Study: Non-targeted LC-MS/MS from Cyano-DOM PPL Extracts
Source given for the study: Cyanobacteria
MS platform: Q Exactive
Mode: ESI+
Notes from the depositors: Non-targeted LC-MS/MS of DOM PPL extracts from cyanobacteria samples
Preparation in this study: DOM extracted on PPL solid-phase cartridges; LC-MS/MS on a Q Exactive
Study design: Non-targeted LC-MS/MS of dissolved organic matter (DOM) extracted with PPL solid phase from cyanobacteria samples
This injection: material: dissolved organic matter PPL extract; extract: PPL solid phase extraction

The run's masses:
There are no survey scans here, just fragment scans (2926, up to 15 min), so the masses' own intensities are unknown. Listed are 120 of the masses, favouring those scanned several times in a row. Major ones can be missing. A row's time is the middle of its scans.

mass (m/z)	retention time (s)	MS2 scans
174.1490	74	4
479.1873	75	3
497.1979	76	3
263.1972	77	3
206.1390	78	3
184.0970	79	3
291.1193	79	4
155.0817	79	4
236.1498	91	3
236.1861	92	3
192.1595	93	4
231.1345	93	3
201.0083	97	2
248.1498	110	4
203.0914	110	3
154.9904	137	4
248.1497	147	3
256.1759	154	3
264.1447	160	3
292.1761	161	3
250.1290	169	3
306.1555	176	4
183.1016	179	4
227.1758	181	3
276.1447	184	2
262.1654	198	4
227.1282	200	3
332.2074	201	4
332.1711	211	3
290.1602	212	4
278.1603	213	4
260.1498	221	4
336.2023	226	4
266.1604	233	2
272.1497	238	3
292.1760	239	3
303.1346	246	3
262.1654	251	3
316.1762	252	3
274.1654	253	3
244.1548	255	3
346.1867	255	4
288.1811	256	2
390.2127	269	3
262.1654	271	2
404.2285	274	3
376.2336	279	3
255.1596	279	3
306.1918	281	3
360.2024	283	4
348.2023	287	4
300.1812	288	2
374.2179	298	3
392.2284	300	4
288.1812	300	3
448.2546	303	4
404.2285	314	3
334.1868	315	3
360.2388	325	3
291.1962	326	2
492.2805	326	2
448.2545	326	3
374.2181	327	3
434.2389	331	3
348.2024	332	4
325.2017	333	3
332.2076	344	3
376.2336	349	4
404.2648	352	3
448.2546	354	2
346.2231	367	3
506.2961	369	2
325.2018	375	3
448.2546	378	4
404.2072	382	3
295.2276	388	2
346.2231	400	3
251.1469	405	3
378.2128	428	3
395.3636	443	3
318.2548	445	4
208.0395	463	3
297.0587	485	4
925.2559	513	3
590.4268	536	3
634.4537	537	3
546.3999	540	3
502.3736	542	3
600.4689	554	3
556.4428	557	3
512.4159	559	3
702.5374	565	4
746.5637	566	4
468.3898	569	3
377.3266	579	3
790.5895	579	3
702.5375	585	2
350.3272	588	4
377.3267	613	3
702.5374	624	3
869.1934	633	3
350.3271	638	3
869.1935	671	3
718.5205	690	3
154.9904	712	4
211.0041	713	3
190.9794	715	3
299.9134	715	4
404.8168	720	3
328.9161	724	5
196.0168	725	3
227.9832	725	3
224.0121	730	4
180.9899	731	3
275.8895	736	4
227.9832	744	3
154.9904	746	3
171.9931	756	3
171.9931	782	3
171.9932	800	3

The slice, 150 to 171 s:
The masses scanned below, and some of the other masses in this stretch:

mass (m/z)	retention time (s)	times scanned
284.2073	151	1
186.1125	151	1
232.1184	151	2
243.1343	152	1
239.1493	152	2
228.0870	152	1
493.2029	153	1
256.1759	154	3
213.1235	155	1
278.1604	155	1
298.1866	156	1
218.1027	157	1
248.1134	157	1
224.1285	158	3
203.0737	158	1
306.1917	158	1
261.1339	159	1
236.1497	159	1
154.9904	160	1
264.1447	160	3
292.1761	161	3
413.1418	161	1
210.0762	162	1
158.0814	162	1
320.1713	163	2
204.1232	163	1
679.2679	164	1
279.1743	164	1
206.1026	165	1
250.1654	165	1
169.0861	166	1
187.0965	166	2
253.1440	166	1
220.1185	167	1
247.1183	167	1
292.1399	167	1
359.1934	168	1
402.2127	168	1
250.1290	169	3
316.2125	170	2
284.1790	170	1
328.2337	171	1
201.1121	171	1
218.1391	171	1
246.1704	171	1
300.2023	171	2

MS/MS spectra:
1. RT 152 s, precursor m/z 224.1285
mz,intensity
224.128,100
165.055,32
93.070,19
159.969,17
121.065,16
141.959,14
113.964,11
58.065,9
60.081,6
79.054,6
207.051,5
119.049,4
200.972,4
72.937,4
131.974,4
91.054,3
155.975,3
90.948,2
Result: The ion is C12H18NO3+. Confidence 1.00.
Peaks:
- 58.065 = C3H8N+
- 60.081 = C3H10N+
- 79.054 = C6H7+
- 91.054 = C7H7+
- 93.070 = C7H9+
- 119.049 = C8H7O+
- 121.065 = C8H9O+
- 165.055 = C9H9O3+
- 224.128 = C12H18NO3+ (precursor)

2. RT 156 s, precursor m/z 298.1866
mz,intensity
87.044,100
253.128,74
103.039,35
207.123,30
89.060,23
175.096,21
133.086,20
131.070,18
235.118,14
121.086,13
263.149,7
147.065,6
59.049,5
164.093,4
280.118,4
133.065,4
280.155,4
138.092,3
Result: C12H28NO7+; most likely C12H24O7 as [M+NH4]+. No structure assigned. Confidence 0.94. Likely class: Carboxylic acids and derivatives.
Chance of each structure for C12H24O7 [M+NH4]+:
- 0.48 CCOC(=O)COCCOCCOCCOCCO
- 0.52 something else
Peaks:
- 59.049 = C3H7O+
- 87.044 = C4H7O2+
- 89.060 = C4H9O2+
- 103.039 = C4H7O3+
- 121.086 = C5H13O3+
- 131.070 = C6H11O3+
- 133.086 = C6H13O3+
- 147.065 = C6H11O4+
- 164.093 = C6H14NO4+
- 207.123 = C9H19O5+
- 235.118 = C10H19O6+
- 253.128 = C10H21O7+
- 263.149 = C12H23O6+

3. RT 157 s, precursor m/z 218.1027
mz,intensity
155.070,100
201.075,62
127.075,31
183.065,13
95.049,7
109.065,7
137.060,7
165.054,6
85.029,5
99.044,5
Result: C9H16NO5+; most likely C9H12O5 as [M+NH4]+. No structure assigned. Confidence 0.98.
Peaks:
- 85.029 = C4H5O2+
- 95.049 = C6H7O+
- 99.044 = C5H7O2+
- 109.065 = C7H9O+
- 127.075 = C7H11O2+
- 137.060 = C8H9O2+
- 155.070 = C8H11O3+
- 165.054 = C9H9O3+
- 183.065 = C9H11O4+
- 201.075 = C9H13O5+

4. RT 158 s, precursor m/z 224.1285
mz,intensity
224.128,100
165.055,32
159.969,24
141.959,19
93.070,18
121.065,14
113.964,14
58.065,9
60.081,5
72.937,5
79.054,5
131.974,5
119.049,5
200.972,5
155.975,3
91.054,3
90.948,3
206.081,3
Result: The ion is C12H18NO3+. Confidence 1.00.
Peaks:
- 58.065 = C3H8N+
- 60.081 = C3H10N+
- 79.054 = C6H7+
- 91.054 = C7H7+
- 93.070 = C7H9+
- 119.049 = C8H7O+
- 121.065 = C8H9O+
- 165.055 = C9H9O3+
- 224.128 = C12H18NO3+ (precursor)

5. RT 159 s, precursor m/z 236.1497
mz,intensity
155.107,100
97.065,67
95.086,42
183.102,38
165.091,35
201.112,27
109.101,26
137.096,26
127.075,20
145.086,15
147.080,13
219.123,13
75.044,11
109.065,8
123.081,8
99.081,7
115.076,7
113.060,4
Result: C10H22NO5+; most likely C10H18O5 as [M+NH4]+. No structure assigned. Confidence 0.98.
Peaks:
- 75.044 = C3H7O2+
- 95.086 = C7H11+
- 97.065 = C6H9O+
- 99.081 = C6H11O+
- 109.065 = C7H9O+
- 109.101 = C8H13+
- 115.076 = C6H11O2+
- 127.075 = C7H11O2+
- 137.096 = C9H13O+
- 145.086 = C7H13O3+
- 147.080 = C10H11O+
- 155.107 = C9H15O2+
- 165.091 = C10H13O2+
- 183.102 = C10H15O3+
- 201.112 = C10H17O4+
- 219.123 = C10H19O5+

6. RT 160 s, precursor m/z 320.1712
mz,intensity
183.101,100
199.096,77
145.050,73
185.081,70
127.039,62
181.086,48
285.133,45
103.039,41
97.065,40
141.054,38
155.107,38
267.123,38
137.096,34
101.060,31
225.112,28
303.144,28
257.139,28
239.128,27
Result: C14H26NO7+; most likely C14H22O7 as [M+NH4]+. No structure assigned. Confidence 0.91.
Peaks:
- 97.065 = C6H9O+
- 101.060 = C5H9O2+
- 103.039 = C4H7O3+
- 127.039 = C6H7O3+
- 137.096 = C9H13O+
- 141.054 = C7H9O3+
- 145.050 = C6H9O4+
- 155.107 = C9H15O2+
- 183.101 = C10H15O3+
- 185.081 = C9H13O4+
- 199.096 = C10H15O4+
- 225.112 = C12H17O4+
- 239.128 = C13H19O4+
- 257.139 = C13H21O5+
- 267.123 = C14H19O5+
- 285.133 = C14H21O6+
- 303.144 = C14H23O7+

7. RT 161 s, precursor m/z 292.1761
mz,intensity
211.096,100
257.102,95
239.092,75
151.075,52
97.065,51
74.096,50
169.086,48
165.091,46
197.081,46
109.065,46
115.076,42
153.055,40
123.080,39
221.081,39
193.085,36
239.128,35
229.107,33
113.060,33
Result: The ion is C13H26NO6+. Another ion of the same compound would help confirm this. Confidence 0.91.
Peaks:
- 74.096 = C4H12N+
- 97.065 = C6H9O+
- 109.065 = C7H9O+
- 113.060 = C6H9O2+
- 115.076 = C6H11O2+
- 151.075 = C9H11O2+
- 153.055 = C8H9O3+
- 165.091 = C10H13O2+
- 193.085 = C11H13O3+
- 197.081 = C10H13O4+
- 211.096 = C11H15O4+
- 229.107 = C11H17O5+
- 239.128 = C13H19O4+

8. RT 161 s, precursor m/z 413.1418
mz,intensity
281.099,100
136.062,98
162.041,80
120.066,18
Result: Level 2: N6-Threonylcarbamoyladenosine | C15H20N6O8 | [M+H]+ | CC(O)C(NC(=O)Nc1ncnc2c1ncn2C1OC(CO)C(O)C1O)C(=O)O. Compound class: Nucleosides, nucleotides, and analogues / Purine nucleosides.
Peaks:
- 120.066 = C4H10NO3+ from *NC(C(=O)O)C(C)O
- 136.062 = C5H6N5+ protonated adenine
- 162.041 = C6H4N5O+
- 281.099 = C10H13N6O4+ from *n1cnc2c(NC(=O)NC(C(=O)O)C(C)O)ncnc21

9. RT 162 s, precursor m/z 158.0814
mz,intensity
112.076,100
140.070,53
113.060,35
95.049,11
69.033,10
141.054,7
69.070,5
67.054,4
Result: The ion is C7H12NO3+. Confidence 1.00.
Peaks:
- 67.054 = C5H7+
- 69.033 = C4H5O+
- 69.070 = C5H9+
- 95.049 = C6H7O+
- 112.076 = C6H10NO+
- 113.060 = C6H9O2+
- 140.070 = C7H10NO2+
- 141.054 = C7H9O3+

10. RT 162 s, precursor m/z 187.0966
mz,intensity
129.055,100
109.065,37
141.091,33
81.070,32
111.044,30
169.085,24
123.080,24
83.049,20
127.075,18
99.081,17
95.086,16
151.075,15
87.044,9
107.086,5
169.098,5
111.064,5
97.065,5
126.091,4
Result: The ion is C9H15O4+. Confidence 1.00.
Peaks:
- 81.070 = C6H9+
- 83.049 = C5H7O+
- 87.044 = C4H7O2+
- 95.086 = C7H11+
- 97.065 = C6H9O+
- 99.081 = C6H11O+
- 107.086 = C8H11+
- 109.065 = C7H9O+
- 111.044 = C6H7O2+
- 127.075 = C7H11O2+
- 129.055 = C6H9O3+
- 141.091 = C8H13O2+
- 151.075 = C9H11O2+
- 169.085 = C9H13O3+

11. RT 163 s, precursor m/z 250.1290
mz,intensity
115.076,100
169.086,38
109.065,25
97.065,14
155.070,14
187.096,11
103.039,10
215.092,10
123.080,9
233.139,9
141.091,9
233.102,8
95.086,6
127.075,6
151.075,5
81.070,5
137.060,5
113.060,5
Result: The ion is C10H20NO6+. Confidence 1.00.
Peaks:
- 81.070 = C6H9+
- 95.086 = C7H11+
- 97.065 = C6H9O+
- 103.039 = C4H7O3+
- 109.065 = C7H9O+
- 113.060 = C6H9O2+
- 115.076 = C6H11O2+
- 127.075 = C7H11O2+
- 137.060 = C8H9O2+
- 141.091 = C8H13O2+
- 151.075 = C9H11O2+
- 155.070 = C8H11O3+
- 169.086 = C9H13O3+
- 187.096 = C9H15O4+
- 215.092 = C10H15O5+
- 233.102 = C10H17O6+

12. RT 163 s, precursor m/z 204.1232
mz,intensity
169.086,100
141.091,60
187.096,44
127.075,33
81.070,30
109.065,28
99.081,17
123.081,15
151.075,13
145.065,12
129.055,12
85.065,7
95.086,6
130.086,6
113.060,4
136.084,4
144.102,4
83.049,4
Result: The ion is C9H18NO4+. Confidence 1.00.
Peaks:
- 81.070 = C6H9+
- 85.065 = C5H9O+
- 95.086 = C7H11+
- 99.081 = C6H11O+
- 109.065 = C7H9O+
- 113.060 = C6H9O2+
- 127.075 = C7H11O2+
- 129.055 = C6H9O3+
- 141.091 = C8H13O2+
- 151.075 = C9H11O2+
- 169.086 = C9H13O3+
- 187.096 = C9H15O4+

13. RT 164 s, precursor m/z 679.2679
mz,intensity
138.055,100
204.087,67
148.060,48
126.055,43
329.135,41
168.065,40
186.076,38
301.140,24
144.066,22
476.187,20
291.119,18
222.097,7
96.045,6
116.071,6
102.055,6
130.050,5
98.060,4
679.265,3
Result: (NAG)(anNAM)-Ae, C27H42N4O16, [M+H]+, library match (level 2). SMILES O=C(C)NC1C(OC2C3COC(O3)C(NC(C)=O)C2OC(C)C(=O)NC(C)C(=O)NC(CCC(=O)O)C(=O)O)OC(CO)C(O)C1O. Belongs to Organic acids and derivatives > Carboxylic acids and derivatives.
Peaks:
- 96.045 = C5H6NO+
- 98.060 = C5H8NO+
- 102.055 = C4H8NO2+
- 116.071 = C5H10NO2+
- 126.055 = C6H8NO2+
- 130.050 = C5H8NO3+
- 138.055 = C7H8NO2+
- 144.066 = C6H10NO3+
- 148.060 = C5H10NO4+ from *NC(CCC(=O)O)C(=O)O
- 168.065 = C8H10NO3+
- 186.076 = C8H12NO4+
- 204.087 = C8H14NO5+ HexNAc oxonium
- 291.119 = C11H19N2O7+ from *OC(C)C(=O)NC(C)C(=O)NC(CCC(=O)O)C(=O)O
- 301.140 = C13H21N2O6+
- 329.135 = C14H21N2O7+
- 679.265 = C27H43N4O16+ (precursor)

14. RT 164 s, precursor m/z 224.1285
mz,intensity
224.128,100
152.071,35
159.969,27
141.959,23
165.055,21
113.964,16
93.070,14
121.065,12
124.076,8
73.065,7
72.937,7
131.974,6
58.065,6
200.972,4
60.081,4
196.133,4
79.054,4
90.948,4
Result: The ion is C12H18NO3+. Confidence 1.00.
Peaks:
- 58.065 = C3H8N+
- 60.081 = C3H10N+
- 73.065 = C4H9O+
- 79.054 = C6H7+
- 93.070 = C7H9+
- 121.065 = C8H9O+
- 124.076 = C7H10NO+
- 152.071 = C8H10NO2+
- 165.055 = C9H9O3+
- 196.133 = C11H18NO2+
- 224.128 = C12H18NO3+ (precursor)

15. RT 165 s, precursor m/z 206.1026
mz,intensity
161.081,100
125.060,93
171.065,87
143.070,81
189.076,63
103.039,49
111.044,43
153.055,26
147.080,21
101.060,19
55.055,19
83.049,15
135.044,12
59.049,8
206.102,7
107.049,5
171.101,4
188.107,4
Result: C8H16NO5+; most likely C8H12O5 as [M+NH4]+. No structure assigned. Confidence 0.97.
Peaks:
- 55.055 = C4H7+
- 59.049 = C3H7O+
- 83.049 = C5H7O+
- 101.060 = C5H9O2+
- 103.039 = C4H7O3+
- 107.049 = C7H7O+
- 111.044 = C6H7O2+
- 125.060 = C7H9O2+
- 135.044 = C8H7O2+
- 143.070 = C7H11O3+
- 153.055 = C8H9O3+
- 161.081 = C7H13O4+
- 171.065 = C8H11O4+
- 189.076 = C8H13O5+
- 206.102 = C8H16NO5+ (precursor)

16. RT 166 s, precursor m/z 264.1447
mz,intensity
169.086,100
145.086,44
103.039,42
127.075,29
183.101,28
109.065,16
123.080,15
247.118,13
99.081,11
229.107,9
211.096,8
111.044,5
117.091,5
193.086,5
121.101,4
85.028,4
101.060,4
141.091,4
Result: The ion is C11H22NO6+. Confidence 0.99.
Peaks:
- 85.028 = C4H5O2+
- 99.081 = C6H11O+
- 103.039 = C4H7O3+
- 109.065 = C7H9O+
- 111.044 = C6H7O2+
- 117.091 = C6H13O2+
- 121.101 = C9H13+
- 127.075 = C7H11O2+
- 145.086 = C7H13O3+
- 169.086 = C9H13O3+
- 183.101 = C10H15O3+
- 193.086 = C11H13O3+
- 211.096 = C11H15O4+
- 229.107 = C11H17O5+
- 247.118 = C11H19O6+

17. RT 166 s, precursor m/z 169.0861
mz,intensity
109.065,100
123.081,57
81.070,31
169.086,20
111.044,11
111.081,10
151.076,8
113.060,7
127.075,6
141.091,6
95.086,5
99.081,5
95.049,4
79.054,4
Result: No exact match. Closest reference: 3-hydroxy-4,6-nonadienoic acid, CCC=CC=CC(O)CC(=O)O ([M+H-H2O]+ 153.0910), shifted by +15.9949 (+O). That gives C9H13O3+. The formula is firmer than the structure.
Peaks:
- 79.054 = C6H7+
- 81.070 = C6H9+
- 95.049 = C6H7O+
- 109.065 = C7H9O+
- 111.044 = C6H7O2+
- 111.081 = C7H11O+
- 127.075 = C7H11O2+
- 151.076 = C9H11O2+
- 169.086 = C9H13O3+ (precursor)

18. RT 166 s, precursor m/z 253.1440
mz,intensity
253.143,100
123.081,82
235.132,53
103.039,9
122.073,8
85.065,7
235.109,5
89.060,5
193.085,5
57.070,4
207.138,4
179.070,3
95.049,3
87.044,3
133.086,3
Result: C14H21O4+; most likely C14H20O4 as [M+H]+. No structure assigned. Confidence 0.87.
Peaks:
- 57.070 = C4H9+
- 85.065 = C5H9O+
- 103.039 = C4H7O3+
- 193.085 = C11H13O3+
- 207.138 = C13H19O2+
- 235.132 = C14H19O3+
- 253.143 = C14H21O4+ (precursor)

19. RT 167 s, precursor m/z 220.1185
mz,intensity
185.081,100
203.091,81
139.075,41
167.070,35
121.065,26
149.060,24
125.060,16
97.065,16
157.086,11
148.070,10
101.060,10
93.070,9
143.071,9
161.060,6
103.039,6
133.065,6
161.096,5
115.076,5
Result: The ion is C9H18NO5+. Confidence 1.00.
Peaks:
- 93.070 = C7H9+
- 97.065 = C6H9O+
- 101.060 = C5H9O2+
- 103.039 = C4H7O3+
- 115.076 = C6H11O2+
- 121.065 = C8H9O+
- 125.060 = C7H9O2+
- 139.075 = C8H11O2+
- 143.071 = C7H11O3+
- 149.060 = C9H9O2+
- 157.086 = C8H13O3+
- 167.070 = C9H11O3+
- 185.081 = C9H13O4+
- 203.091 = C9H15O5+

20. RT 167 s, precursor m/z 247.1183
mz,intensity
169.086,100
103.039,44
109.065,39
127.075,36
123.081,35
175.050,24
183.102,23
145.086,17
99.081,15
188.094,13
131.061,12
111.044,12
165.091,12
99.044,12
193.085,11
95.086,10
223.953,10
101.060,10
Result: C11H19O6+; most likely C11H18O6 as [M+H]+. No structure assigned. Confidence 0.81.
Peaks:
- 95.086 = C7H11+
- 99.044 = C5H7O2+
- 99.081 = C6H11O+
- 101.060 = C5H9O2+
- 103.039 = C4H7O3+
- 109.065 = C7H9O+
- 111.044 = C6H7O2+
- 127.075 = C7H11O2+
- 145.086 = C7H13O3+
- 165.091 = C10H13O2+
- 169.086 = C9H13O3+
- 183.102 = C10H15O3+
- 193.085 = C11H13O3+

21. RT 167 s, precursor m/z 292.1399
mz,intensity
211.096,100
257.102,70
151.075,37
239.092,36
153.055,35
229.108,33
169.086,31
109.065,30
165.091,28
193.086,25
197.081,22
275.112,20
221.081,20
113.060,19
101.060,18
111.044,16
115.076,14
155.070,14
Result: C12H22NO7+; most likely C12H18O7 as [M+NH4]+. No structure assigned. Confidence 0.96.
Peaks:
- 101.060 = C5H9O2+
- 109.065 = C7H9O+
- 111.044 = C6H7O2+
- 113.060 = C6H9O2+
- 115.076 = C6H11O2+
- 151.075 = C9H11O2+
- 153.055 = C8H9O3+
- 155.070 = C8H11O3+
- 165.091 = C10H13O2+
- 169.086 = C9H13O3+
- 193.086 = C11H13O3+
- 197.081 = C10H13O4+
- 211.096 = C11H15O4+
- 221.081 = C12H13O4+
- 229.108 = C11H17O5+
- 239.092 = C12H15O5+
- 257.102 = C12H17O6+
- 275.112 = C12H19O7+

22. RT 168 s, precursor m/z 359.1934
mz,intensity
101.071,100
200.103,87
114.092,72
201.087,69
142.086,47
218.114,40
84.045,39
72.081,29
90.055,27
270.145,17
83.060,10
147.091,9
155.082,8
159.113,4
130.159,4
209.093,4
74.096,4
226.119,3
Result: C15H27N4O6+; most likely C15H26N4O6 as [M+H]+. No structure assigned. Confidence 1.00.
Chance of each structure for C15H26N4O6 [M+H]+:
- 0.13 CC(=O)NC(C(=O)NC(CCC(N)=O)C(=O)NC(C)C(=O)O)C(C)C (in silico)
- 0.87 something else
Peaks:
- 72.081 = C4H10N+
- 83.060 = C4H7N2+
- 84.045 = C4H6NO+
- 90.055 = C3H8NO2+
- 101.071 = C4H9N2O+
- 114.092 = C6H12NO+
- 142.086 = C7H12NO2+
- 147.091 = C9H11N2+
- 155.082 = C7H11N2O2+
- 200.103 = C8H14N3O3+
- 201.087 = C8H13N2O4+
- 218.114 = C8H16N3O4+
- 270.145 = C12H20N3O4+

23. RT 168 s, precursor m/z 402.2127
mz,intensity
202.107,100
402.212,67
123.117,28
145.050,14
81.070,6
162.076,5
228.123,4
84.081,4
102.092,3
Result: C19H32NO8+; most likely C19H31NO8 as [M+H]+. No structure assigned. Confidence 0.98. Likely class: Carboxylic acids and derivatives.
Chance of each structure for C19H31NO8 [M+H]+:
- 0.22 CC1(C)CC(OC(=O)CCC(=O)O)CC(C)(C)N1CCOC(=O)CCC(=O)O (in silico)
- 0.78 something else
Peaks:
- 81.070 = C6H9+
- 123.117 = C9H15+
- 145.050 = C6H9O4+
- 162.076 = C6H12NO4+
- 202.107 = C9H16NO4+
- 228.123 = C11H18NO4+
- 402.212 = C19H32NO8+ (precursor)

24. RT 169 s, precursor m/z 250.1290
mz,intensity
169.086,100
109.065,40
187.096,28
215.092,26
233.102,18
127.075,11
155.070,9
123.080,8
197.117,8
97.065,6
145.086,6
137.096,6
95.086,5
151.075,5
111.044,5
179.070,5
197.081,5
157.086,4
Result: The ion is C10H20NO6+. Confidence 1.00.
Peaks:
- 95.086 = C7H11+
- 97.065 = C6H9O+
- 109.065 = C7H9O+
- 111.044 = C6H7O2+
- 127.075 = C7H11O2+
- 137.096 = C9H13O+
- 145.086 = C7H13O3+
- 151.075 = C9H11O2+
- 155.070 = C8H11O3+
- 157.086 = C8H13O3+
- 169.086 = C9H13O3+
- 179.070 = C10H11O3+
- 187.096 = C9H15O4+
- 197.081 = C10H13O4+
- 215.092 = C10H15O5+
- 233.102 = C10H17O6+

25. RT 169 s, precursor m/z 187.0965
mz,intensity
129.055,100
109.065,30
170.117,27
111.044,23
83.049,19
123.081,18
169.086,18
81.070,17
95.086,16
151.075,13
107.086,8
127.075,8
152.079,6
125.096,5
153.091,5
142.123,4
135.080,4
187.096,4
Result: The ion is C9H15O4+. Confidence 1.00.
Peaks:
- 81.070 = C6H9+
- 83.049 = C5H7O+
- 95.086 = C7H11+
- 107.086 = C8H11+
- 109.065 = C7H9O+
- 111.044 = C6H7O2+
- 125.096 = C8H13O+
- 127.075 = C7H11O2+
- 129.055 = C6H9O3+
- 151.075 = C9H11O2+
- 169.086 = C9H13O3+
- 187.096 = C9H15O4+ (precursor)

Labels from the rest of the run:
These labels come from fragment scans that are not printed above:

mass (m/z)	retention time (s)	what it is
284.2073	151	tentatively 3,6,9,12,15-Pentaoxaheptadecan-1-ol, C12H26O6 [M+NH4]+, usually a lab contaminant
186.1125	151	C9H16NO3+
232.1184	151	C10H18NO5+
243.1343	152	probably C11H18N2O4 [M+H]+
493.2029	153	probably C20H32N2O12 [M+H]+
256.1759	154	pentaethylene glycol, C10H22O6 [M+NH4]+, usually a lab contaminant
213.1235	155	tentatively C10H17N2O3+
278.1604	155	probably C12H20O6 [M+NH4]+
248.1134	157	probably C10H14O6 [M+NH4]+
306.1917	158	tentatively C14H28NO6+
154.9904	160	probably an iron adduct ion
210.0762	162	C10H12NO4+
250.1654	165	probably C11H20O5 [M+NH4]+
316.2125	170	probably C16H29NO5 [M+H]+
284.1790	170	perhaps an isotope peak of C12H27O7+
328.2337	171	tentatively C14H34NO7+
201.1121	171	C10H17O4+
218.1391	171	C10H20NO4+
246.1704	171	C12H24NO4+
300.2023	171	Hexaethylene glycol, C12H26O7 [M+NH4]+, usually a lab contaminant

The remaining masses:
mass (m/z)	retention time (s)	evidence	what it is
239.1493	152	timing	probably [M+H]+ of the molecule that gives 256.1759 (pentaethylene glycol), usually a lab contaminant
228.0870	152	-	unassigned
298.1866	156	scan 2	probably C12H24O7 [M+NH4]+
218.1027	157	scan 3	probably C9H12O5 [M+NH4]+
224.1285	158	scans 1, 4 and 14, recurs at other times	C12H18NO3+ (perhaps background, or a peak's tail)
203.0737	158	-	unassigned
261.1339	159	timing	probably [M+H]+ of the molecule that gives 278.1604 (C12H20O6)
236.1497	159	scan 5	probably C10H18O5 [M+NH4]+
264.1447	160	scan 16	C11H22NO6+
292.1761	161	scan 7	probably C13H26NO6+
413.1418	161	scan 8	putatively N6-Threonylcarbamoyladenosine, C15H20N6O8 [M+H]+
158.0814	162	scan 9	C7H12NO3+, in a PEG-type series, so probably a contaminant
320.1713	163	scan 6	probably C14H22O7 [M+NH4]+
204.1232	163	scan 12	C9H18NO4+
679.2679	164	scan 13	putatively (NAG)(anNAM)-Ae, C27H42N4O16 [M+H]+
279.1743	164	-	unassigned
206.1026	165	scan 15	probably C8H12O5 [M+NH4]+
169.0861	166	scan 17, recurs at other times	C9H13O3+ (perhaps background, or a peak's tail)
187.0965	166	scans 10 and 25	C9H15O4+
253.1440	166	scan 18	probably C14H20O4 [M+H]+
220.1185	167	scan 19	C9H18NO5+
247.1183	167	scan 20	probably C11H18O6 [M+H]+
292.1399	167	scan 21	probably C12H18O7 [M+NH4]+
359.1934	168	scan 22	probably C15H26N4O6 [M+H]+
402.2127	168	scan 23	probably C19H31NO8 [M+H]+
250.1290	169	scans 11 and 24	C10H20NO6+

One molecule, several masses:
- At 154 s, 2 masses probably come from one molecule, pentaethylene glycol (C10H22O6), usually a lab contaminant: 256.1759 [M+NH4]+ and 239.1493 [M+H]+.
- At 155 s, 2 masses probably come from one molecule, C12H20O6: 278.1604 [M+NH4]+ and 261.1339 [M+H]+.